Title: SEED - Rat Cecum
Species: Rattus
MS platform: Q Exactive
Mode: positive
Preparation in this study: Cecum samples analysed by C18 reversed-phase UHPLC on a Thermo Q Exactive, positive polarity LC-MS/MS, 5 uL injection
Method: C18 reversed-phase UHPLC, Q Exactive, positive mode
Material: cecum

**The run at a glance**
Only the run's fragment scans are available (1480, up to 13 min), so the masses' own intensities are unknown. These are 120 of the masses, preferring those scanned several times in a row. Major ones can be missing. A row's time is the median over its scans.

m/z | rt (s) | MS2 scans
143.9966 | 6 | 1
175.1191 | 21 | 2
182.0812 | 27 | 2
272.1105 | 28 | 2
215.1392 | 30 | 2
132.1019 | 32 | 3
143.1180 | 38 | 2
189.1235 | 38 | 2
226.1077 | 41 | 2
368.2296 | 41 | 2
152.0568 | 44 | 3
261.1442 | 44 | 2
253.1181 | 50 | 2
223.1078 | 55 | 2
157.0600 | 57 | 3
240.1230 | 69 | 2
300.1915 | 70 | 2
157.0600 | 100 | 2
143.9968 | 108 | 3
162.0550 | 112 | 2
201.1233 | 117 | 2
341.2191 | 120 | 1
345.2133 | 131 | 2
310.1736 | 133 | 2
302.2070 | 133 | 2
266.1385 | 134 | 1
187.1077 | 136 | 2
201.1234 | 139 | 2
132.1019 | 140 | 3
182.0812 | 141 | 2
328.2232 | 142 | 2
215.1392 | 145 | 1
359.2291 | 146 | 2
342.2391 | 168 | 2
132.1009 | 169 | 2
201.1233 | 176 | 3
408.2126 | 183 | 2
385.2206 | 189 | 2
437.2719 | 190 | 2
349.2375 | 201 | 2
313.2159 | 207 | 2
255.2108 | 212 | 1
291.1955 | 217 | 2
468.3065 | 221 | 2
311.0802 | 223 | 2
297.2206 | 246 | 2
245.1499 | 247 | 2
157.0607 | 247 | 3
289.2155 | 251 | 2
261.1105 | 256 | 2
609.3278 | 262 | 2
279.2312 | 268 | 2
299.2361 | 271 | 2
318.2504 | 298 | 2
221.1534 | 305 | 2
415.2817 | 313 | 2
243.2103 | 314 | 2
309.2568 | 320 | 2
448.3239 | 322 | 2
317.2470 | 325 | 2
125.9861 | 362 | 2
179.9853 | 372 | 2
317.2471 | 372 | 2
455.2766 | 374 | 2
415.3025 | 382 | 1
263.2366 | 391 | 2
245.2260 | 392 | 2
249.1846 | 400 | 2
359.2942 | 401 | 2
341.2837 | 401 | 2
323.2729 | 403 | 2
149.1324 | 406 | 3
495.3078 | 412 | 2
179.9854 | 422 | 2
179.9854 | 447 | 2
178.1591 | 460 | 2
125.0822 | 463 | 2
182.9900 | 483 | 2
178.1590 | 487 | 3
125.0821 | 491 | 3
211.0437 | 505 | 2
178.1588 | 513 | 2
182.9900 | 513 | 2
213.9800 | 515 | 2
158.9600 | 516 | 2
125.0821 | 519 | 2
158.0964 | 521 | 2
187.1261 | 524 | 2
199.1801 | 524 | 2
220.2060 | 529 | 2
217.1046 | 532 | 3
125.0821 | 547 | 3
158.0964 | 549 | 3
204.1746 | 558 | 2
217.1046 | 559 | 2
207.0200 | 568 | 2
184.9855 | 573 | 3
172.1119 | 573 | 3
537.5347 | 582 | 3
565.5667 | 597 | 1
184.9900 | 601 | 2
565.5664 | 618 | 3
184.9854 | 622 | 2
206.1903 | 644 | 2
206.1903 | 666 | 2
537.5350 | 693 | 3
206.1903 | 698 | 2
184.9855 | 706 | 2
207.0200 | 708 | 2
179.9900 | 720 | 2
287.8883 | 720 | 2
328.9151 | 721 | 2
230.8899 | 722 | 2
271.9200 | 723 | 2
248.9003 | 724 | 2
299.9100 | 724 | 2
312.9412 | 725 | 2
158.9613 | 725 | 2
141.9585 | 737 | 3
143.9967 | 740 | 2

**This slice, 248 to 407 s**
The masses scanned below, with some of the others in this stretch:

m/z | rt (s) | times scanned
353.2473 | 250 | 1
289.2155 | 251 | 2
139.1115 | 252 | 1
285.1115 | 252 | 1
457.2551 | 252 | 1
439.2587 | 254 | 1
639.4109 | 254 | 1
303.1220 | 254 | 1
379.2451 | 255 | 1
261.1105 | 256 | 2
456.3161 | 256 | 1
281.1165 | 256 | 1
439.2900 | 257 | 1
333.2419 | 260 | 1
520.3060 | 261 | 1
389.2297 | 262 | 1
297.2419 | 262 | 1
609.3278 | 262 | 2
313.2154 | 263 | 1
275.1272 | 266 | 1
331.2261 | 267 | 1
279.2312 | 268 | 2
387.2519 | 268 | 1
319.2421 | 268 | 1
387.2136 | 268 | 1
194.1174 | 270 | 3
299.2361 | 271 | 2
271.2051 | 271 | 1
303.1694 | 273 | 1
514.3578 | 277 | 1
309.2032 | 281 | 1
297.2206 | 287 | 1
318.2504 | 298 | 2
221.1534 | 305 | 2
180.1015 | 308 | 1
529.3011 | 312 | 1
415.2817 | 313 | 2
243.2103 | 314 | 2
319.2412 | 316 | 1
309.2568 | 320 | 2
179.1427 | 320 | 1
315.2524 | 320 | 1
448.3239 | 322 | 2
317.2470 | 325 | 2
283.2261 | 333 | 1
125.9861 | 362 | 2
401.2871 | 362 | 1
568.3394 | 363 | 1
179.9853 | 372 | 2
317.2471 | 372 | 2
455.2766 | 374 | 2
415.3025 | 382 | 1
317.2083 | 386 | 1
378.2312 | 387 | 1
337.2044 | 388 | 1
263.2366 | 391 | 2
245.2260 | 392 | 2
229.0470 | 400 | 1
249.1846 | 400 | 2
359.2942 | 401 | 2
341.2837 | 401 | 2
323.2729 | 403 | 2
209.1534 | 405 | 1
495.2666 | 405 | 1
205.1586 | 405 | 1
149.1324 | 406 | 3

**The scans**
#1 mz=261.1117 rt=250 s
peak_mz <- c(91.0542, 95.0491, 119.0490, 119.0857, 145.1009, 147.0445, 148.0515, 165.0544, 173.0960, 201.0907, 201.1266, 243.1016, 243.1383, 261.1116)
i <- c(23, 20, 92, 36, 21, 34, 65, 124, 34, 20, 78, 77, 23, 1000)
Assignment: Ion formula C15H17O4+; adduct and structure open.
Annotated peaks:
  261.1116 C15H17O4+ (precursor)
  243.1016 C15H15O3+ loss of H2O
  201.0907 C13H13O2+ loss of C2H4O2
  173.0960 C12H13O+ loss of C3H4O3
  165.0544 C9H9O3+ loss of C6H8O
  148.0515 C9H8O2+•
  147.0445 C9H7O2+
  145.1009 C11H13+
  119.0857 C9H11+
  119.0490 C8H7O+
  95.0491 C6H7O+
  91.0542 C7H7+

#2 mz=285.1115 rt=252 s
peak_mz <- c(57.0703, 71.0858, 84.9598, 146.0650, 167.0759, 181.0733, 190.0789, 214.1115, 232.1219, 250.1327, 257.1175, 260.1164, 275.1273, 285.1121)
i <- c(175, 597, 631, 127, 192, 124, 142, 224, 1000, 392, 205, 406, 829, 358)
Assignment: Probably not a sample metabolite as such: calcium adduct ion, CaC11H21N2O4+.

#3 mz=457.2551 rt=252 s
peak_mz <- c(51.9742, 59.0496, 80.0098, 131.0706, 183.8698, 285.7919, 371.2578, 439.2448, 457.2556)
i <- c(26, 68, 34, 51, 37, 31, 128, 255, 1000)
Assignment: Ion formula probably C25H38NaO6+.
Annotated peaks:
  457.2556 C25H38NaO6+ (precursor)
  439.2448 C25H36NaO5+ loss of H2O
  371.2578 C24H35O3+ loss of CH3NaO3
  131.0706 C6H11O3+
  59.0496 C3H7O+

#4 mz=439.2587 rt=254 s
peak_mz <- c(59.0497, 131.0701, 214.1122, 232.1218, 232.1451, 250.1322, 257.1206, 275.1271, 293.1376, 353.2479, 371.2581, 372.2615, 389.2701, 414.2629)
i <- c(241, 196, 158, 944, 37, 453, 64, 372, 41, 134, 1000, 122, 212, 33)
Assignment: Small ions: 131.0701 C6H11O3+, 59.0497 C3H7O+. No confident formula. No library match.

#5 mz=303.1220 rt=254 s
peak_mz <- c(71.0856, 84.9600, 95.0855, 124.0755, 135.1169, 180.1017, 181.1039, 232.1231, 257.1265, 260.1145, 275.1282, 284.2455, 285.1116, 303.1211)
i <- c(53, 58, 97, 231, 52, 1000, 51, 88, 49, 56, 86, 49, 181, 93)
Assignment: Mass differences fit H2O to 285.1116. Small ions: 135.1169 C10H15+, 124.0755 C7H10NO+, 95.0855 C7H11+, 71.0856 C5H11+. No confident formula. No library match.

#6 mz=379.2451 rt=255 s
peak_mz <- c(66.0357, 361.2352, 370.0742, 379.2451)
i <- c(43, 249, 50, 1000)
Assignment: Ion formula probably C20H36NaO5+.
Annotated peaks:
  379.2451 C20H36NaO5+ (precursor)
  361.2352 C20H34NaO4+ loss of H2O

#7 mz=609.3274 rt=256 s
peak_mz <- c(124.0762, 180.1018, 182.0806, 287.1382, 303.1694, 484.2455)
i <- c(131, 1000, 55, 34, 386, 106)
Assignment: Likely formula C33H44N4O7 ([M+H]+, ion C33H45N4O7+). Likely class: Tetrapyrroles and derivatives.
Annotated peaks:
  303.1694 C17H23N2O3+
  182.0806 C9H12NO3+
  180.1018 C10H14NO2+
  124.0762 C7H10NO+

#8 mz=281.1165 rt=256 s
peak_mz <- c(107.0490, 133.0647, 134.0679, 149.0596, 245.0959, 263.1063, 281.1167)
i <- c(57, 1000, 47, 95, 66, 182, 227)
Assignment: Ion formula C18H17O3+; adduct and structure open. Likely class: Furanoid lignans.
Annotated peaks:
  281.1167 C18H17O3+ (precursor)
  263.1063 C18H15O2+ loss of H2O
  245.0959 C18H13O+ loss of 2 H2O
  149.0596 C9H9O2+
  133.0647 C9H9O+
  107.0490 C7H7O+

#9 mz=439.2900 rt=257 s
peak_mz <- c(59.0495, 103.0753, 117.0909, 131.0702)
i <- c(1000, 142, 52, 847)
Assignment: Likely formula C21H42O9 ([M+H]+, ion C21H43O9+). Likely class: Organooxygen compounds.
Annotated peaks:
  131.0702 C6H11O3+
  117.0909 C6H13O2+
  103.0753 C5H11O2+
  59.0495 C3H7O+
Possible structures for C21H42O9 [M+H]+ (probability):
  CC(O)COC(C)COC(C)COC(C)COC(C)COC(C)COC(C)C(=O)O (in silico), p=17%
  CC(O)COC(C)COC(C)COC(C)COC(C)COC(C)COCCC(=O)O, p=8%
  something else, p=75%

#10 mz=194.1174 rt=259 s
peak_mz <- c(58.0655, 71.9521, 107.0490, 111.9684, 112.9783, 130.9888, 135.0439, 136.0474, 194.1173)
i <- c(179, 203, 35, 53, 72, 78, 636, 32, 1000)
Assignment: Likely formula C11H16NO2 ([M]+, ion C11H16NO2+).
Annotated peaks:
  194.1173 C11H16NO2+ (precursor)
  135.0439 C8H7O2+ loss of C3H9N
  107.0490 C7H7O+ loss of C4H9NO
  58.0655 C3H8N+
Possible structures for C11H16NO2 [M]+ (probability):
  (4-carboxyphenyl)methyl-trimethylazanium, C[N+](C)(C)Cc1ccc(C(=O)O)cc1, p=48%
  (3-carboxyphenyl)methyl-trimethylazanium, C[N+](C)(C)Cc1cccc(C(=O)O)c1, p=3%
  something else, p=49%

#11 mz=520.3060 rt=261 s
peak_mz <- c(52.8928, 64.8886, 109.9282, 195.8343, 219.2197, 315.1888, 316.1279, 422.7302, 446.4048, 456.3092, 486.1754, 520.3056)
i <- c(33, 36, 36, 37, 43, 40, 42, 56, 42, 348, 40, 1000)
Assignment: Ion formula probably C27H47NNaO5S+. A better scan would help confirm this.
Annotated peaks:
  520.3056 C27H47NNaO5S+ (precursor)
  456.3092 C26H43NNaO4+ loss of CH4OS

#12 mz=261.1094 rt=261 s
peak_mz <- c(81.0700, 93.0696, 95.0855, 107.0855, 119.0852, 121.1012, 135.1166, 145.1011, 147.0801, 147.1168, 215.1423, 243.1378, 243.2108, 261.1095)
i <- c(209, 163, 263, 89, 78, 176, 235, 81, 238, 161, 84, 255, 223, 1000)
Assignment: Likely formula C13H18O4 ([M+Na]+, ion C13H18NaO4+). A better scan would help confirm this.
Annotated peaks:
  261.1095 C13H18NaO4+ (precursor)
  147.1168 C11H15+
  147.0801 C10H11O+
  145.1011 C11H13+
  135.1166 C10H15+
  121.1012 C9H13+
  119.0852 C9H11+
  107.0855 C8H11+
  95.0855 C7H11+
  93.0696 C7H9+
  81.0700 C6H9+

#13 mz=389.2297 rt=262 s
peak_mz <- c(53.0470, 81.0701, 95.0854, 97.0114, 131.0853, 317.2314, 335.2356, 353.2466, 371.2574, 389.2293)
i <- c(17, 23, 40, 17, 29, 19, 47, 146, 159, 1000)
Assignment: Ion formula probably C21H34NaO5+. A better scan would help confirm this.

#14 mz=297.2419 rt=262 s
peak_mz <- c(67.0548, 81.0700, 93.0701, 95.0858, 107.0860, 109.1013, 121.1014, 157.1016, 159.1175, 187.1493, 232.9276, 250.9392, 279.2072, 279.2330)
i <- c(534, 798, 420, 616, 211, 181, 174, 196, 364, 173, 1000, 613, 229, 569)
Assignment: Ion formula C18H33O3+; adduct and structure open.
Annotated peaks:
  279.2330 C18H31O2+ loss of H2O
  159.1175 C12H15+
  157.1016 C12H13+
  121.1014 C9H13+
  109.1013 C8H13+
  107.0860 C8H11+
  95.0858 C7H11+
  93.0701 C7H9+
  81.0700 C6H9+
  67.0548 C5H7+

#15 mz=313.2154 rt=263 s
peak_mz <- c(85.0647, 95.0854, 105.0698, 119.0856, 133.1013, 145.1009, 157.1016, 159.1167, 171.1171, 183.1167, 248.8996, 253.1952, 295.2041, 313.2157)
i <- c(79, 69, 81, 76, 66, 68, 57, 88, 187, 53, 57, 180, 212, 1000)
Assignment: Ion formula C21H29O2+; adduct and structure open. Likely class: Steroids and steroid derivatives.
Annotated peaks:
  313.2157 C21H29O2+ (precursor)
  253.1952 C19H25+ loss of C2H4O2
  183.1167 C14H15+
  171.1171 C13H15+
  159.1167 C12H15+
  157.1016 C12H13+
  145.1009 C11H13+
  133.1013 C10H13+
  119.0856 C9H11+
  105.0698 C8H9+
  95.0854 C7H11+
  85.0647 C5H9O+

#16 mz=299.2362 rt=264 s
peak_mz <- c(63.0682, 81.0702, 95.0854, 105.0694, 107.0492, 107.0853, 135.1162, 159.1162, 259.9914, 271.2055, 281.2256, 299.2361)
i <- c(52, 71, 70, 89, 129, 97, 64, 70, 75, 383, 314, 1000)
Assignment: Ion formula C21H31O+; adduct and structure open. A better scan would help confirm this.
Annotated peaks:
  299.2361 C21H31O+ (precursor)
  281.2256 C21H29+ loss of H2O
  271.2055 C19H27O+ loss of C2H4
  159.1162 C12H15+
  135.1162 C10H15+
  107.0853 C8H11+
  107.0492 C7H7O+
  105.0694 C8H9+
  95.0854 C7H11+
  81.0702 C6H9+

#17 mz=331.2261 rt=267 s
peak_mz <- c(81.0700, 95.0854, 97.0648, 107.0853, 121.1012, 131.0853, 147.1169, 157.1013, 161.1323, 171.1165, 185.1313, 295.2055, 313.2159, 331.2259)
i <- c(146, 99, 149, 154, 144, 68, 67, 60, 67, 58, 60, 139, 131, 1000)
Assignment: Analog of pregnenolone (CC(=O)C1CCC2C3CC=C4CC(O)CCC4(C)C3CCC12C); mass difference +13.9793, +O -H2. Formula C21H30O3, [M+H]+. The formula is firmer than the structure.
Annotated peaks:
  331.2259 C21H31O3+ (precursor)
  313.2159 C21H29O2+ loss of H2O
  295.2055 C21H27O+ loss of 2 H2O
  171.1165 C13H15+
  161.1323 C12H17+
  157.1013 C12H13+
  147.1169 C11H15+
  131.0853 C10H11+
  121.1012 C9H13+
  107.0853 C8H11+
  97.0648 C6H9O+
  95.0854 C7H11+
  81.0700 C6H9+

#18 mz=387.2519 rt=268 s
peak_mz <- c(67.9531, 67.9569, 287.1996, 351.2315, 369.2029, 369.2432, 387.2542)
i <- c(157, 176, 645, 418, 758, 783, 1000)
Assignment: Ion formula C24H35O4+; adduct and structure open. Likely class: Steroids and steroid derivatives. A better scan would help confirm this.
Annotated peaks:
  387.2542 C24H35O4+ (precursor)
  369.2432 C24H33O3+ loss of H2O
  351.2315 C24H31O2+ loss of 2 H2O
  287.1996 C19H27O2+

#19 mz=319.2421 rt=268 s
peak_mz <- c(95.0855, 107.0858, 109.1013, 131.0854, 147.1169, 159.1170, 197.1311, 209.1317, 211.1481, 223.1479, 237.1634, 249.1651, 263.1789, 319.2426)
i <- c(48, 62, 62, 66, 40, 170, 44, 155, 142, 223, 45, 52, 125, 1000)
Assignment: Ion formula probably C24H31+.
Annotated peaks:
  319.2426 C24H31+ (precursor)
  263.1789 C20H23+ loss of C4H8
  237.1634 C18H21+ loss of C6H10
  223.1479 C17H19+ loss of C7H12
  211.1481 C16H19+
  209.1317 C16H17+
  159.1170 C12H15+
  147.1169 C11H15+
  131.0854 C10H11+
  109.1013 C8H13+
  107.0858 C8H11+
  95.0855 C7H11+

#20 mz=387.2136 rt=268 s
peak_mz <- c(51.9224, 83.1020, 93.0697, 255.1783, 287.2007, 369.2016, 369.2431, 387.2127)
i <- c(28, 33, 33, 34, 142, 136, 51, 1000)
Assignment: Ion formula probably C21H32NaO5+.

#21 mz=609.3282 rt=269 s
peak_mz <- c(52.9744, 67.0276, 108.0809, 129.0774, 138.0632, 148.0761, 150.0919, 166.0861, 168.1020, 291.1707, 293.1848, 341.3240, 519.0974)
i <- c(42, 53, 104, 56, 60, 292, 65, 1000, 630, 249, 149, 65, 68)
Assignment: Likely formula C33H44N4O7 ([M+H]+, ion C33H45N4O7+). Likely class: Tetrapyrroles and derivatives.
Annotated peaks:
  293.1848 C16H25N2O3+
  291.1707 C16H23N2O3+
  168.1020 C9H14NO2+
  166.0861 C9H12NO2+
  150.0919 C9H12NO+
  148.0761 C9H10NO+
  129.0774 C4H9N4O+
  108.0809 C7H10N+
Possible structures for C33H44N4O7 [M+H]+ (probability):
  CCC1=C(C)C(Cc2[nH]c(Cc3[nH]c(CC4NC(=O)C(C)=C4CCO)c(C)c3CCC(=O)O)c(CCC(=O)O)c2C)NC1=O, p=10%
  something else, p=90%

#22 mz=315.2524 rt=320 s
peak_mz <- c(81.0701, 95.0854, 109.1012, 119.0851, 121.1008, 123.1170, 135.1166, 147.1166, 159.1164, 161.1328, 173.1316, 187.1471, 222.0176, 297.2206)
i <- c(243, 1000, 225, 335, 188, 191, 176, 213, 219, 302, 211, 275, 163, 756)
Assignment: Likely formula C18H34O4 ([M+H]+, ion C18H35O4+).
Annotated peaks:
  173.1316 C13H17+
  161.1328 C12H17+
  159.1164 C12H15+
  147.1166 C11H15+
  135.1166 C10H15+
  123.1170 C9H15+
  121.1008 C9H13+
  119.0851 C9H11+
  109.1012 C8H13+
  95.0854 C7H11+
  81.0701 C6H9+

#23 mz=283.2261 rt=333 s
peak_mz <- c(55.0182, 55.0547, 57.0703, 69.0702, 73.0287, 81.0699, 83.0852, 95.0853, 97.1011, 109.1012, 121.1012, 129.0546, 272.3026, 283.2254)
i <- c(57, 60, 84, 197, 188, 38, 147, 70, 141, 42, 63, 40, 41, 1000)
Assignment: A weak lead: MG 14:1, C17H32O4, [M+H-H2O]+.
Annotated peaks:
  283.2254 C17H31O3+ (precursor)
  129.0546 C6H9O3+
  121.1012 C9H13+
  109.1012 C8H13+
  97.1011 C7H13+
  95.0853 C7H11+
  83.0852 C6H11+
  81.0699 C6H9+
  73.0287 C3H5O2+
  69.0702 C5H9+
  57.0703 C4H9+
  55.0547 C4H7+
  55.0182 C3H3O+

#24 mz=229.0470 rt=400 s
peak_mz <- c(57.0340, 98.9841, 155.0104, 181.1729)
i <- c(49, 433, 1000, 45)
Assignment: Ion formula C6H14O7P+; adduct and structure open.
Annotated peaks:
  155.0104 C3H8O5P+ loss of C3H6O2
  98.9841 H4O4P+
  57.0340 C3H5O+

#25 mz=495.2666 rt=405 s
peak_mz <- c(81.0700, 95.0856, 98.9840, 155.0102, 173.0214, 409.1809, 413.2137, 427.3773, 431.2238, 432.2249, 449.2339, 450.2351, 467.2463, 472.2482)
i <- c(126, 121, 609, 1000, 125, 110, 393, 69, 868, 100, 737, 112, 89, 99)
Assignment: Small ions: 95.0856 C7H11+, 81.0700 C6H9+. No confident formula. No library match.

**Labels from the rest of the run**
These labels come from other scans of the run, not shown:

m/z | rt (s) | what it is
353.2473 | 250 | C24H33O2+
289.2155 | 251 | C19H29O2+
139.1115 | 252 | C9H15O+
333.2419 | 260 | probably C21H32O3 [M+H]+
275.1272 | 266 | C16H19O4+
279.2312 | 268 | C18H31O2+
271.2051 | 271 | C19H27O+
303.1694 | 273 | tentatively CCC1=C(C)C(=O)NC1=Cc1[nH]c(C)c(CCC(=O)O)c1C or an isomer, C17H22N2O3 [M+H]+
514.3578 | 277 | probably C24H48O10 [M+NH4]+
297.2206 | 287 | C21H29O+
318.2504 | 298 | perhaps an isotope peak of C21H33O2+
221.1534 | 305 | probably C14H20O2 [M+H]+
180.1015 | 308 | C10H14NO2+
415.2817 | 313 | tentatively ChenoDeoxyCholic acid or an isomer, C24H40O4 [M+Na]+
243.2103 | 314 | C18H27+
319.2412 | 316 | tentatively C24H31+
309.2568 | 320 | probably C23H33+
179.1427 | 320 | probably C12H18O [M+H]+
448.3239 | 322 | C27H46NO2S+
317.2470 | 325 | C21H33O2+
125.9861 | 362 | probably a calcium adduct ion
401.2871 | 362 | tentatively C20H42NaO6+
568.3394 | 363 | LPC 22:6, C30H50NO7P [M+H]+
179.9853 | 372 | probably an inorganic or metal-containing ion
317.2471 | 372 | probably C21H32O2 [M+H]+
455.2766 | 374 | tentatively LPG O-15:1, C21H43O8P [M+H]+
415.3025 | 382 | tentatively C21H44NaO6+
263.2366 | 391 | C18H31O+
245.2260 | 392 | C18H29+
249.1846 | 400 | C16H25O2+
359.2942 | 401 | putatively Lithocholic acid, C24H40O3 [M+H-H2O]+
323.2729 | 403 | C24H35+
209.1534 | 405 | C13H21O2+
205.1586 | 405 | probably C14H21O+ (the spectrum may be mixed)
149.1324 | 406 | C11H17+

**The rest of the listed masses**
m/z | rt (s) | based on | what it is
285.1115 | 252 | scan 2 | probably a calcium adduct ion
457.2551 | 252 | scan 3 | tentatively C25H38NaO6+
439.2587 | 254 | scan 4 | unassigned
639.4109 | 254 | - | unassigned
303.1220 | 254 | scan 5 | unassigned
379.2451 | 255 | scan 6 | tentatively C20H36NaO5+
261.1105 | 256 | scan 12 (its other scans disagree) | probably C13H18O4 [M+Na]+
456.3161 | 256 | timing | probably [M+NH4]+ of the molecule that gives 439.2900 (C21H42O9)
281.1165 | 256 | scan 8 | C18H17O3+
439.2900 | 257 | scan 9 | probably C21H42O9 [M+H]+
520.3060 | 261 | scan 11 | tentatively C27H47NNaO5S+
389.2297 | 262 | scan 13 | tentatively C21H34NaO5+
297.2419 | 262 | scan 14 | C18H33O3+
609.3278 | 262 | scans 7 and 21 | probably C33H44N4O7 [M+H]+
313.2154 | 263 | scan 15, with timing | probably [M+H-H2O]+ of the molecule that gives 331.2261 (C21H30O3)
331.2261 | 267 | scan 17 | probably C21H30O3 [M+H]+
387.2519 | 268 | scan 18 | probably C24H35O4+
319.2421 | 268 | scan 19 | tentatively C24H31+
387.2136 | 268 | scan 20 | tentatively C21H32NaO5+
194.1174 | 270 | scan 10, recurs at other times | probably C11H16NO2 [M]+ (perhaps background, or a peak's tail)
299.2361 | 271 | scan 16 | probably C21H31O+
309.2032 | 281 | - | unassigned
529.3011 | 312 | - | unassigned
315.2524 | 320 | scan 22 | probably C18H34O4 [M+H]+
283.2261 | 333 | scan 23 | tentatively MG 14:1, C17H32O4 [M+H-H2O]+
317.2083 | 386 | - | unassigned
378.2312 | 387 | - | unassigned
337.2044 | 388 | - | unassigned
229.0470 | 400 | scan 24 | C6H14O7P+
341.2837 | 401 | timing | probably [M+H-2H2O]+ of the molecule that gives 359.2942 (putatively Lithocholic acid)
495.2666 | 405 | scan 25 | unassigned

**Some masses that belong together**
- At 257 s, 2 masses probably come from one molecule, C21H42O9: 439.2900 [M+H]+ and 456.3161 [M+NH4]+.
- At 267 s, 2 masses probably come from one molecule, C21H30O3: 331.2261 [M+H]+ and 313.2154 [M+H-H2O]+.
- At 401 s, 2 masses probably come from one molecule, putatively Lithocholic acid (C24H40O3): 359.2942 [M+H-H2O]+ and 341.2837 [M+H-2H2O]+.